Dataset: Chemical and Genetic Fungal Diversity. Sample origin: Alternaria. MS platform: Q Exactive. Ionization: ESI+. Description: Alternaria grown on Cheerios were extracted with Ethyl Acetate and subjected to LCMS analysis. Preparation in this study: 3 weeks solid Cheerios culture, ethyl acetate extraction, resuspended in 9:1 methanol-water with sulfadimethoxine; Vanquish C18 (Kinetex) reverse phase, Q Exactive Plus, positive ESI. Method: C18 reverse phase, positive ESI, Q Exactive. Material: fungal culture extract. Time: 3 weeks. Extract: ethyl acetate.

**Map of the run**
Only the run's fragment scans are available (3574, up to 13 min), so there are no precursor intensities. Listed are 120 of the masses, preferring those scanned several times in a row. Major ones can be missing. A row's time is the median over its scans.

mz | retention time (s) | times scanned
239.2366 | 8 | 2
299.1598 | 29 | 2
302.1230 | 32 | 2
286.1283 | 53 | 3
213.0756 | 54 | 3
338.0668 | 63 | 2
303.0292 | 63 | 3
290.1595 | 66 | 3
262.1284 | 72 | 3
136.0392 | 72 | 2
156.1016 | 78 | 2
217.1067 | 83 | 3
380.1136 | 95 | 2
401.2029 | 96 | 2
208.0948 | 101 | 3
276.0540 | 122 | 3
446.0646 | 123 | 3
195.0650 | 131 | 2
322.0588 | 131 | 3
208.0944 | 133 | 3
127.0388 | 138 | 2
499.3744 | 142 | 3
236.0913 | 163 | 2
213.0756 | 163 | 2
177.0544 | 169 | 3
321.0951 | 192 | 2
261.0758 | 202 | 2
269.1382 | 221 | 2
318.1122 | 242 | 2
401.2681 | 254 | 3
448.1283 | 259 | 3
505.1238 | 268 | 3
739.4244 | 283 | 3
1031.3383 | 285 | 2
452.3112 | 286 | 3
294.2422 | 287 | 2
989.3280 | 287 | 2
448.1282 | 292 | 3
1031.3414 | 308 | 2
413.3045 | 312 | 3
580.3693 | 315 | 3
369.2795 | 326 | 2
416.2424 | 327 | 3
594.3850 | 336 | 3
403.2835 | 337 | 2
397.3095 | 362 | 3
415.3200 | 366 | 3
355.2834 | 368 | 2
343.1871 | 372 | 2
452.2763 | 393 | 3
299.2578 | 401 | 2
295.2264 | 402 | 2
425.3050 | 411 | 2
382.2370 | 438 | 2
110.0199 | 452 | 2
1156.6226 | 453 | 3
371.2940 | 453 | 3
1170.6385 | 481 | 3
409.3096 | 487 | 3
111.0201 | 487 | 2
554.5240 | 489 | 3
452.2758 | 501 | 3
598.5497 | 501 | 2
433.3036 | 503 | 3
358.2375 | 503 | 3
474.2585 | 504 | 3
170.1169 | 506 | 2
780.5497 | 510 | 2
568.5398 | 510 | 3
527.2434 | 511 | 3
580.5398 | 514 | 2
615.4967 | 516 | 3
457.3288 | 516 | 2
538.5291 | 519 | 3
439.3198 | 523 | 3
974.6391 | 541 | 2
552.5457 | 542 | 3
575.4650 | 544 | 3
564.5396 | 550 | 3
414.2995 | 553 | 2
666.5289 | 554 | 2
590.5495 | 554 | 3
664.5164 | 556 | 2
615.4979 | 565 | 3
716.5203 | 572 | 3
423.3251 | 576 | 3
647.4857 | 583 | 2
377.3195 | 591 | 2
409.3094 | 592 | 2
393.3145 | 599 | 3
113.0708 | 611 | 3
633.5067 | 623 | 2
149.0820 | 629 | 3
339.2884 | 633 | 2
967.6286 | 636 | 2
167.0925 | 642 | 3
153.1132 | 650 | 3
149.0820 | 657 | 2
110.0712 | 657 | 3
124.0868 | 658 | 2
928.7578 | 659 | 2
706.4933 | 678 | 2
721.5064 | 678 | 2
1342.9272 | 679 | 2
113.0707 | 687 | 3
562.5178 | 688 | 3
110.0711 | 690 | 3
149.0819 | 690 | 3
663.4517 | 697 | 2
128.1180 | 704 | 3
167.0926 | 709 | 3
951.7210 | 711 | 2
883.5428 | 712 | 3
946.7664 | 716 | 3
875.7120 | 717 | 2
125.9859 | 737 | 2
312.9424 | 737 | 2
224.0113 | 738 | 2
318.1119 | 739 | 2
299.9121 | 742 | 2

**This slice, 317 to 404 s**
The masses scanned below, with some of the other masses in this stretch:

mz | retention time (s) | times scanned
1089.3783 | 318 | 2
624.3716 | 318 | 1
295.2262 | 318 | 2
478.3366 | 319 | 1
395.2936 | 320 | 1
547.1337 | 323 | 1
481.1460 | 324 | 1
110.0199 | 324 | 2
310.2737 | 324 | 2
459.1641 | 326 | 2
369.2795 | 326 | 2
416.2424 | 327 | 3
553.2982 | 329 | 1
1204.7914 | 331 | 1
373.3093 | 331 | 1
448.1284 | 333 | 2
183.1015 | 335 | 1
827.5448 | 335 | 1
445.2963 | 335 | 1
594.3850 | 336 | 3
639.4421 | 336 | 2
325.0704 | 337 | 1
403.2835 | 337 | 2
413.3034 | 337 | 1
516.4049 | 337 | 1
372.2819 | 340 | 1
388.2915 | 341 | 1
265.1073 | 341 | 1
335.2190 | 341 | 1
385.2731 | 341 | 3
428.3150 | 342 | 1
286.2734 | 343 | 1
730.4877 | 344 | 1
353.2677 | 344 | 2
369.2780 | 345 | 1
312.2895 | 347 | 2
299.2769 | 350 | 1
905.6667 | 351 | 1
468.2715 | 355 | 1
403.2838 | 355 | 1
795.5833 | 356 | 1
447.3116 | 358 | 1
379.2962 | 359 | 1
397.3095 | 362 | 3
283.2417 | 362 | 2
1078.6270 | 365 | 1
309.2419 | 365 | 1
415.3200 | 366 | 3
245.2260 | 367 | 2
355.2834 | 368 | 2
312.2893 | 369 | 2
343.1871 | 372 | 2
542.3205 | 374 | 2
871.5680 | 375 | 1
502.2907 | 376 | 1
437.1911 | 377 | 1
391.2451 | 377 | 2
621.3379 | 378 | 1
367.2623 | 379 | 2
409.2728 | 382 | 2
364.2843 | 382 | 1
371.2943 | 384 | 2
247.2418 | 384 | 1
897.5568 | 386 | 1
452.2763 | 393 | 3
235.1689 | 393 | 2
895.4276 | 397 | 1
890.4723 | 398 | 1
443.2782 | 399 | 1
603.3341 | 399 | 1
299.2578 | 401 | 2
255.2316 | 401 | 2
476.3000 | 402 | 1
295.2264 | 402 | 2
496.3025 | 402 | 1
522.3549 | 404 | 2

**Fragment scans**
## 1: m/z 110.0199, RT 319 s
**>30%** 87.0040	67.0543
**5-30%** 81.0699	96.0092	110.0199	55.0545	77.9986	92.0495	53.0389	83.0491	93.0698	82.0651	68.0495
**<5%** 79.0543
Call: No formula scored well. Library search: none.

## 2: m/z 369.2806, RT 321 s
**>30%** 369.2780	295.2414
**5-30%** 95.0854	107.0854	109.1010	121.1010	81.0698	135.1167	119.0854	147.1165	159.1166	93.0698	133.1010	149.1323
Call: Low-mass fragments fit 159.1166 C12H15+, 149.1323 C11H17+, 147.1165 C11H15+, 135.1167 C10H15+, 133.1010 C10H13+, 119.0854 C9H11+, 109.1010 C8H13+, 107.0854 C8H11+, 95.0854 C7H11+, 93.0698 C7H9+, 81.0698 C6H9+. No formula scored well. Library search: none.

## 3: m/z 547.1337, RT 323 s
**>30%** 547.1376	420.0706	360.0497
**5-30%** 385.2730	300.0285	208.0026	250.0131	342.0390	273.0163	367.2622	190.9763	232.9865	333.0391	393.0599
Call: No formula scored well. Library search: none.

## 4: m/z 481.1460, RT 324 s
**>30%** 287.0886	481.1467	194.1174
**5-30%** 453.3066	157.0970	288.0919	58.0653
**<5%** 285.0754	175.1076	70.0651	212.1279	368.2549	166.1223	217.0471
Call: Low-mass fragments fit 157.0970 C7H13N2O2+, 58.0653 C3H8N+. No formula scored well. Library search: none.

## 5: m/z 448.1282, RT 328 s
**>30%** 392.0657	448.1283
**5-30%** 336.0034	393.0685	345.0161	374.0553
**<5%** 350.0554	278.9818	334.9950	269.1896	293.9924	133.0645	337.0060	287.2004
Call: Likely metal adduct ion.

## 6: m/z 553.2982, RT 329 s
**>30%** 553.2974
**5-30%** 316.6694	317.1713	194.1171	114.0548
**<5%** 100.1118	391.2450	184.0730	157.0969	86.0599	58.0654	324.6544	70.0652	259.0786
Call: Mass differences fit C6H10O5 to 391.2450. Low-mass fragments fit 157.0969 C7H13N2O2+, 114.0548 C5H8NO2+, 100.1118 C6H14N+, 86.0599 C4H8NO+, 70.0652 C4H8N+, 58.0654 C3H8N+. No formula scored well. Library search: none.

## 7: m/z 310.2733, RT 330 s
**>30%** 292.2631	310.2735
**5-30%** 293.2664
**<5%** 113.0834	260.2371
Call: Ion formula C19H36NO2+; adduct and structure open.
Peak formulas, by exact mass:
  310.2735 precursor
  292.2631 C19H34NO+ loss of H2O

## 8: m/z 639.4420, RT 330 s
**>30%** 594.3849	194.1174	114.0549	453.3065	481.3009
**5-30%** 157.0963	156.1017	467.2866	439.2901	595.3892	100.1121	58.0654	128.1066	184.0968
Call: Best ion formula, uncertain: C32H59N6O7+.
Peak formulas, by exact mass:
  594.3849 C30H52N5O7+ loss of C2H7N
  481.3009 C24H41N4O6+
  467.2866 C23H39N4O6+
  453.3065 C23H41N4O5+
  439.2901 C22H39N4O5+
  194.1174 C11H16NO2+
  184.0968 C9H14NO3+
  157.0963 C7H13N2O2+
  156.1017 C8H14NO2+
  128.1066 C7H14NO+
  114.0549 C5H8NO2+
  100.1121 C6H14N+
  58.0654 C3H8N+

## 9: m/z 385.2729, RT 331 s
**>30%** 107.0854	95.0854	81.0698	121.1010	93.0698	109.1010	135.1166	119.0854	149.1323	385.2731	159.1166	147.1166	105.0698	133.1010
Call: Ion formula C25H37O3+; adduct and structure open. Likely class: Prenol lipids.
Peak formulas, by exact mass:
  385.2731 precursor
  159.1166 C12H15+
  149.1323 C11H17+
  147.1166 C11H15+
  135.1166 C10H15+
  133.1010 C10H13+
  119.0854 C9H11+
  109.1010 C8H13+
  107.0854 C8H11+
  105.0698 C8H9+
  95.0854 C7H11+
  93.0698 C7H9+
  81.0698 C6H9+

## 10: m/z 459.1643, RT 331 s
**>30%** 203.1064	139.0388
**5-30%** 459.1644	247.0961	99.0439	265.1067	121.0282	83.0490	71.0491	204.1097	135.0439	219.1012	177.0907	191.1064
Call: The ion is best explained as C24H27O9+.
Peak formulas, by exact mass:
  459.1644 precursor
  265.1067 C14H17O5+
  247.0961 C14H15O4+
  219.1012 C13H15O3+
  203.1064 C13H15O2+
  191.1064 C12H15O2+
  177.0907 C11H13O2+
  139.0388 C7H7O3+
  135.0439 C8H7O2+
  121.0282 C7H5O2+
  99.0439 C5H7O2+
  83.0490 C5H7O+
  71.0491 C4H7O+

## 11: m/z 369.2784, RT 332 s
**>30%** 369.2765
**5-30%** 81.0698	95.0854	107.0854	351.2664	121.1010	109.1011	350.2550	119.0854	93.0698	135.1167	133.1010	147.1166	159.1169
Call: Ion formula C25H37O2+; adduct and structure open.
Peak formulas, by exact mass:
  369.2765 precursor
  159.1169 C12H15+
  147.1166 C11H15+
  135.1167 C10H15+
  133.1010 C10H13+
  119.0854 C9H11+
  109.1011 C8H13+
  107.0854 C8H11+
  95.0854 C7H11+
  93.0698 C7H9+
  81.0698 C6H9+

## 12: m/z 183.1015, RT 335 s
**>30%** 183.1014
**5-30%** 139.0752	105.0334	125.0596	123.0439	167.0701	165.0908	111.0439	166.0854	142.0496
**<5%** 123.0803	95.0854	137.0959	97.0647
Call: Ion formula C10H15O3+; adduct and structure open.
Peak formulas, by exact mass:
  183.1014 precursor
  167.0701 C9H11O3+ loss of CH4
  165.0908 C10H13O2+ loss of H2O
  139.0752 C8H11O2+ loss of C2H4O
  137.0959 C9H13O+ loss of CH2O2
  125.0596 C7H9O2+ loss of C3H6O
  123.0803 C8H11O+ loss of C2H4O2
  123.0439 C7H7O2+ loss of C3H8O
  111.0439 C6H7O2+ loss of C4H8O
  105.0334 C7H5O+
  97.0647 C6H9O+ loss of C4H6O2
  95.0854 C7H11+ loss of C3H4O3

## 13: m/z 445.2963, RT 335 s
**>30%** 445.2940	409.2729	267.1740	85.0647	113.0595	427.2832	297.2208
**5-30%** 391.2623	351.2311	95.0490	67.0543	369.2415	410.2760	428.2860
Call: Likely formula C27H40O5 ([M+H]+, ion C27H41O5+).
Peak formulas, by exact mass:
  445.2940 precursor
  427.2832 C27H39O4+ loss of H2O
  409.2729 C27H37O3+ loss of 2 H2O
  391.2623 C27H35O2+ loss of 3 H2O
  369.2415 C24H33O3+ loss of C3H8O2
  351.2311 C24H31O2+
  297.2208 C21H29O+
  267.1740 C19H23O+
  113.0595 C6H9O2+
  95.0490 C6H7O+
  85.0647 C5H9O+
  67.0543 C5H7+

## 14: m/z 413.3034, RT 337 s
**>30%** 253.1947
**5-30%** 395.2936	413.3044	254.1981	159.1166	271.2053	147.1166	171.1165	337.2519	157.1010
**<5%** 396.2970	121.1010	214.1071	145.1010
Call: Ion formula C27H41O3+; adduct and structure open. Likely class: Steroids and steroid derivatives.
Peak formulas, by exact mass:
  413.3044 precursor
  395.2936 C27H39O2+ loss of H2O
  337.2519 C24H33O+ loss of C3H8O2
  271.2053 C19H27O+
  253.1947 C19H25+
  171.1165 C13H15+
  159.1166 C12H15+
  157.1010 C12H13+
  147.1166 C11H15+
  145.1010 C11H13+

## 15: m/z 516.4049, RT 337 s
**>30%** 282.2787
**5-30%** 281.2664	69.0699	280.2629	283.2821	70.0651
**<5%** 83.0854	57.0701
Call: Low-mass fragments fit 70.0651 C4H8N+, 69.0699 C5H9+. Tentative formulas, best first: C32H54NO4+, score 0.43. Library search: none.

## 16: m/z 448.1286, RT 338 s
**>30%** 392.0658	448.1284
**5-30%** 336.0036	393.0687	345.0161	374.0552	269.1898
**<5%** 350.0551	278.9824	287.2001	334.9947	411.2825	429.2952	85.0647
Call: Likely metal adduct ion.

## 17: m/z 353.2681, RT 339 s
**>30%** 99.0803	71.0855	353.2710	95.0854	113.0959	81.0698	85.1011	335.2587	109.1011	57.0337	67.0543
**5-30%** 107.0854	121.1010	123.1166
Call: C21H37O4+ fits the precursor's mass; [M+H]+ of C21H36O4. Structure not assigned.
Peak formulas, by exact mass:
  353.2710 precursor
  335.2587 C21H35O3+ loss of H2O
  123.1166 C9H15+
  113.0959 C7H13O+
  109.1011 C8H13+
  107.0854 C8H11+
  99.0803 C6H11O+
  95.0854 C7H11+
  85.1011 C6H13+
  81.0698 C6H9+
  71.0855 C5H11+
  67.0543 C5H7+
  57.0337 C3H5O+

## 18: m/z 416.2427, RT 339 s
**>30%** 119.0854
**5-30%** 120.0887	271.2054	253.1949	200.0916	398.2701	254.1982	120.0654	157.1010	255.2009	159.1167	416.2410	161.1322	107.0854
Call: Ion formula C24H34NO5+; adduct and structure open.
Peak formulas, by exact mass:
  416.2410 precursor
  271.2054 C19H27O+
  253.1949 C19H25+
  200.0916 C9H14NO4+
  161.1322 C12H17+
  159.1167 C12H15+
  157.1010 C12H13+
  120.0654 C4H10NO3+
  119.0854 C9H11+
  107.0854 C8H11+

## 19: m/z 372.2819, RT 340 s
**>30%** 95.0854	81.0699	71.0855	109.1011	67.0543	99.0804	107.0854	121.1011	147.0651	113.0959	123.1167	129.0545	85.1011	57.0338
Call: Best ion formula, uncertain: C21H39O5+. What was isolated is the M+1 isotope of that ion.

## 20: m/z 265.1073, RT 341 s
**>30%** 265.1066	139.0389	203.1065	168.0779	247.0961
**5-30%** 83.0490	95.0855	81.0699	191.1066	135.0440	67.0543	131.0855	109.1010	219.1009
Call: Ion formula C14H17O5+; adduct and structure open.
Peak formulas, by exact mass:
  265.1066 precursor
  247.0961 C14H15O4+ loss of H2O
  219.1009 C13H15O3+ loss of CH2O2
  203.1065 C13H15O2+ loss of CH2O3
  191.1066 C12H15O2+ loss of C2H2O3
  168.0779 C9H12O3+•
  139.0389 C7H7O3+
  135.0440 C8H7O2+
  131.0855 C10H11+
  109.1010 C8H13+
  95.0855 C7H11+
  83.0490 C5H7O+
  81.0699 C6H9+
  67.0543 C5H7+

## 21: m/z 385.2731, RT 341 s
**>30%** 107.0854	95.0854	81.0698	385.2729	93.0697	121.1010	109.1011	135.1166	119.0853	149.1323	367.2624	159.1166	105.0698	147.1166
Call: Ion formula C25H37O3+; adduct and structure open. Likely class: Prenol lipids.
Peak formulas, by exact mass:
  385.2729 precursor
  367.2624 C25H35O2+ loss of H2O
  159.1166 C12H15+
  149.1323 C11H17+
  147.1166 C11H15+
  135.1166 C10H15+
  119.0853 C9H11+
  109.1011 C8H13+
  107.0854 C8H11+
  105.0698 C8H9+
  95.0854 C7H11+
  93.0697 C7H9+
  81.0698 C6H9+

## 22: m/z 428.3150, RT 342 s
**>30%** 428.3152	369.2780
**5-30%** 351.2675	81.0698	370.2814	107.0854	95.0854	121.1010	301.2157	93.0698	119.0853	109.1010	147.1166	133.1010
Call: Ion formula C27H42NO3+; adduct and structure open.
Peak formulas, by exact mass:
  428.3152 precursor
  369.2780 C25H37O2+ loss of C2H5NO
  351.2675 C25H35O+ loss of C2H7NO2
  301.2157 C20H29O2+
  147.1166 C11H15+
  133.1010 C10H13+
  119.0853 C9H11+
  109.1010 C8H13+
  107.0854 C8H11+
  95.0854 C7H11+
  93.0698 C7H9+
  81.0698 C6H9+

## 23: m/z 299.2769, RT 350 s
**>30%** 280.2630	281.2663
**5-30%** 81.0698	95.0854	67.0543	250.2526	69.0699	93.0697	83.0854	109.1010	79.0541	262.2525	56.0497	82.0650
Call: Likely formula C18H35NO2 ([M+H]+, ion C18H36NO2+). What was isolated is the M+1 isotope of that ion.

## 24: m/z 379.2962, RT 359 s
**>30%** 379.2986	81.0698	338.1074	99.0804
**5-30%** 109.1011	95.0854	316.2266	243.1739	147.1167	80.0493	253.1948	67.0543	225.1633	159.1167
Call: Ion formula C25H40NaO+; adduct and structure open. This ion alone may not settle the call.
Peak formulas, by exact mass:
  379.2986 precursor
  253.1948 C19H25+
  243.1739 C17H23O+
  225.1633 C17H21+
  159.1167 C12H15+
  147.1167 C11H15+
  109.1011 C8H13+
  99.0804 C6H11O+
  95.0854 C7H11+
  81.0698 C6H9+
  67.0543 C5H7+

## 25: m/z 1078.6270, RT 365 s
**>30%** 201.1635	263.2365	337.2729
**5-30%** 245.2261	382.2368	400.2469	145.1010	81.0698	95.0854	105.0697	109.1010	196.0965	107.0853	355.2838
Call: Low-mass fragments fit 145.1010 C11H13+, 109.1010 C8H13+, 107.0853 C8H11+, 105.0697 C8H9+, 95.0854 C7H11+, 81.0698 C6H9+. No formula scored well. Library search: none.

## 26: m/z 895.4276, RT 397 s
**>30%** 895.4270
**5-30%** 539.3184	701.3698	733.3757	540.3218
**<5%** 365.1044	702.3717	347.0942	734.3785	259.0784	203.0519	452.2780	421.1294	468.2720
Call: Best ion formula, uncertain: C43H68NaO18+.
Peak formulas, by exact mass:
  895.4270 precursor
  733.3757 C37H58NaO13+
  701.3698 C33H58NaO14+
  539.3184 C27H48NaO9+
  365.1044 C12H22NaO11+
  347.0942 C12H20NaO10+
  259.0784 C9H16NaO7+
  203.0519 C6H12NaO6+

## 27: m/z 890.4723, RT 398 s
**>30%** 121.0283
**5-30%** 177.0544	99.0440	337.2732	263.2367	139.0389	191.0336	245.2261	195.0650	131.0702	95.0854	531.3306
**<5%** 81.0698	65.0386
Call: Best ion formula, uncertain: C43H72NO18+. This ion alone may not settle the call.
Peak formulas, by exact mass:
  531.3306 C31H47O7+
  337.2732 C21H37O3+
  263.2367 C18H31O+
  245.2261 C18H29+
  195.0650 C10H11O4+
  191.0336 C10H7O4+
  177.0544 C10H9O3+
  139.0389 C7H7O3+
  131.0702 C6H11O3+
  121.0283 C7H5O2+
  99.0440 C5H7O2+
  95.0854 C7H11+
  81.0698 C6H9+
  65.0386 C5H5+

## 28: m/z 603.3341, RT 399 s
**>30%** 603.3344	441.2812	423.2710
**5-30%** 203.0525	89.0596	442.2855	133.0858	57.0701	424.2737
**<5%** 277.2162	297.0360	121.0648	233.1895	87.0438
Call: Likely formula C28H52O12 ([M+Na]+, ion C28H52NaO12+).
Peak formulas, by exact mass:
  603.3344 precursor
  441.2812 C22H42NaO7+
  423.2710 C22H40NaO6+
  277.2162 C18H29O2+
  233.1895 C16H25O+
  203.0525 C6H12NaO6+
  133.0858 C6H13O3+
  121.0648 C8H9O+
  89.0596 C4H9O2+
  57.0701 C4H9+

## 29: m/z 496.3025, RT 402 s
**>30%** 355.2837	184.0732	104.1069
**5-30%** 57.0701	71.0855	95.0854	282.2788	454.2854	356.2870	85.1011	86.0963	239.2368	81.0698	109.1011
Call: Ion formula C23H47NO8P+; adduct and structure open. Likely class: Glycerophospholipids.
Peak formulas, by exact mass:
  355.2837 C21H39O4+
  282.2788 C18H36NO+
  239.2368 C16H31O+
  184.0732 C5H15NO4P+
  109.1011 C8H13+
  104.1069 C5H14NO+
  95.0854 C7H11+
  86.0963 C5H12N+
  85.1011 C6H13+
  81.0698 C6H9+
  71.0855 C5H11+
  57.0701 C4H9+

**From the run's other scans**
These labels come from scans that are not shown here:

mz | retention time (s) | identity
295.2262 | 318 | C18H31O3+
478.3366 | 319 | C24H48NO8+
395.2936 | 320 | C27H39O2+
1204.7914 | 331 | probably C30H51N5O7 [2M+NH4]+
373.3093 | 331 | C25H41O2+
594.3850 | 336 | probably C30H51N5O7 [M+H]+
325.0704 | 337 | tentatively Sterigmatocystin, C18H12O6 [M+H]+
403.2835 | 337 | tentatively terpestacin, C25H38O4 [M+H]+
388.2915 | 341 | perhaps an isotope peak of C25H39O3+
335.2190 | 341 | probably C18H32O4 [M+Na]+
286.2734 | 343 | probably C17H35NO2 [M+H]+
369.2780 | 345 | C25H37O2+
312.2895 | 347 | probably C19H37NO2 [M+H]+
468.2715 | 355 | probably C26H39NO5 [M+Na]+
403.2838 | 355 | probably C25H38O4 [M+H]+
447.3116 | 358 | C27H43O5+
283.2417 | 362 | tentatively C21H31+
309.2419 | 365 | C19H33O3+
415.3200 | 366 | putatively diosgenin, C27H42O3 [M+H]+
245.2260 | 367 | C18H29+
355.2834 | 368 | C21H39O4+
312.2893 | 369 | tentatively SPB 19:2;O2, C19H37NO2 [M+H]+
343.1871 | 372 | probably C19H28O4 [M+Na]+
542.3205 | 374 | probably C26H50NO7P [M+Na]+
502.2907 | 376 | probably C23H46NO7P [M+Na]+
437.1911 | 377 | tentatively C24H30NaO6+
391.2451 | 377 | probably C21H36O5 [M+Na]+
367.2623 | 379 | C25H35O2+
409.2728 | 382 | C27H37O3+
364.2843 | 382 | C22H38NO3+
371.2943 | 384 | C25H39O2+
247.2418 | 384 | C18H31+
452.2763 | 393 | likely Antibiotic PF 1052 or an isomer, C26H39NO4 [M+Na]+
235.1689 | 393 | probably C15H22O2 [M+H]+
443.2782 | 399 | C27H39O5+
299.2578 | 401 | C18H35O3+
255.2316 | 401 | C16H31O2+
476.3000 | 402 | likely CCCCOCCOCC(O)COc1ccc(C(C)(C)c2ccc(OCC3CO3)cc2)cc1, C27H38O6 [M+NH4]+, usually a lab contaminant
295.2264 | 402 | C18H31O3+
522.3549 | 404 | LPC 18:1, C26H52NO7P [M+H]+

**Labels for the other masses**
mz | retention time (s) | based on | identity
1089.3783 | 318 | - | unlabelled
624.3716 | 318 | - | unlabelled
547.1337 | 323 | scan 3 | unlabelled
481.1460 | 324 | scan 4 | unlabelled
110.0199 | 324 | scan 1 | unlabelled
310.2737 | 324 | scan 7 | C19H36NO2+
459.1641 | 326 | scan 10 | C24H27O9+
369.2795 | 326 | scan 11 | C25H37O2+
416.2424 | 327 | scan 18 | C24H34NO5+
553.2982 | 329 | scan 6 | unlabelled
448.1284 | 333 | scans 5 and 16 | probably a metal adduct ion
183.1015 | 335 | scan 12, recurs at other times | C10H15O3+ (perhaps background, or a peak's tail)
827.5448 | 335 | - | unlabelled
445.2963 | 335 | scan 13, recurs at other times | probably C27H40O5 [M+H]+ (perhaps background, or a peak's tail)
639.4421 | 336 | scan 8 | tentatively C32H59N6O7+
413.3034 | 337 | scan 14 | C27H41O3+
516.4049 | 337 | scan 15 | unlabelled
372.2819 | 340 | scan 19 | perhaps an isotope peak of C21H39O5+
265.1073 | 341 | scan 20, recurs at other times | C14H17O5+ (perhaps background, or a peak's tail)
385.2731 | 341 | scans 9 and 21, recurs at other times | C25H37O3+ (perhaps background, or a peak's tail)
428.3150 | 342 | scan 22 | C27H42NO3+
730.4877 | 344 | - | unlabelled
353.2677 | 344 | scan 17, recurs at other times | probably C21H36O4 [M+H]+ (perhaps background, or a peak's tail)
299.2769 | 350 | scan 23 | perhaps an isotope peak of C18H36NO2+
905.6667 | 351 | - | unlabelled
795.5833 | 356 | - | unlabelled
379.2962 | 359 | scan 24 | probably C25H40NaO+
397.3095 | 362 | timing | probably [M+H-H2O]+ of the molecule that gives 415.3200 (putatively diosgenin)
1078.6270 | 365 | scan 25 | unlabelled
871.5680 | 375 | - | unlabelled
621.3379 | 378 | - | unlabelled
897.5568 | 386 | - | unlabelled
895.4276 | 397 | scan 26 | tentatively C43H68NaO18+
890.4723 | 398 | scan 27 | tentatively C43H72NO18+
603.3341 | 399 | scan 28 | probably C28H52O12 [M+Na]+
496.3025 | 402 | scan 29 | C23H47NO8P+

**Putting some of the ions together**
- At 366 s, 2 masses probably come from one molecule, putatively diosgenin (C27H42O3): 415.3200 [M+H]+ and 397.3095 [M+H-H2O]+.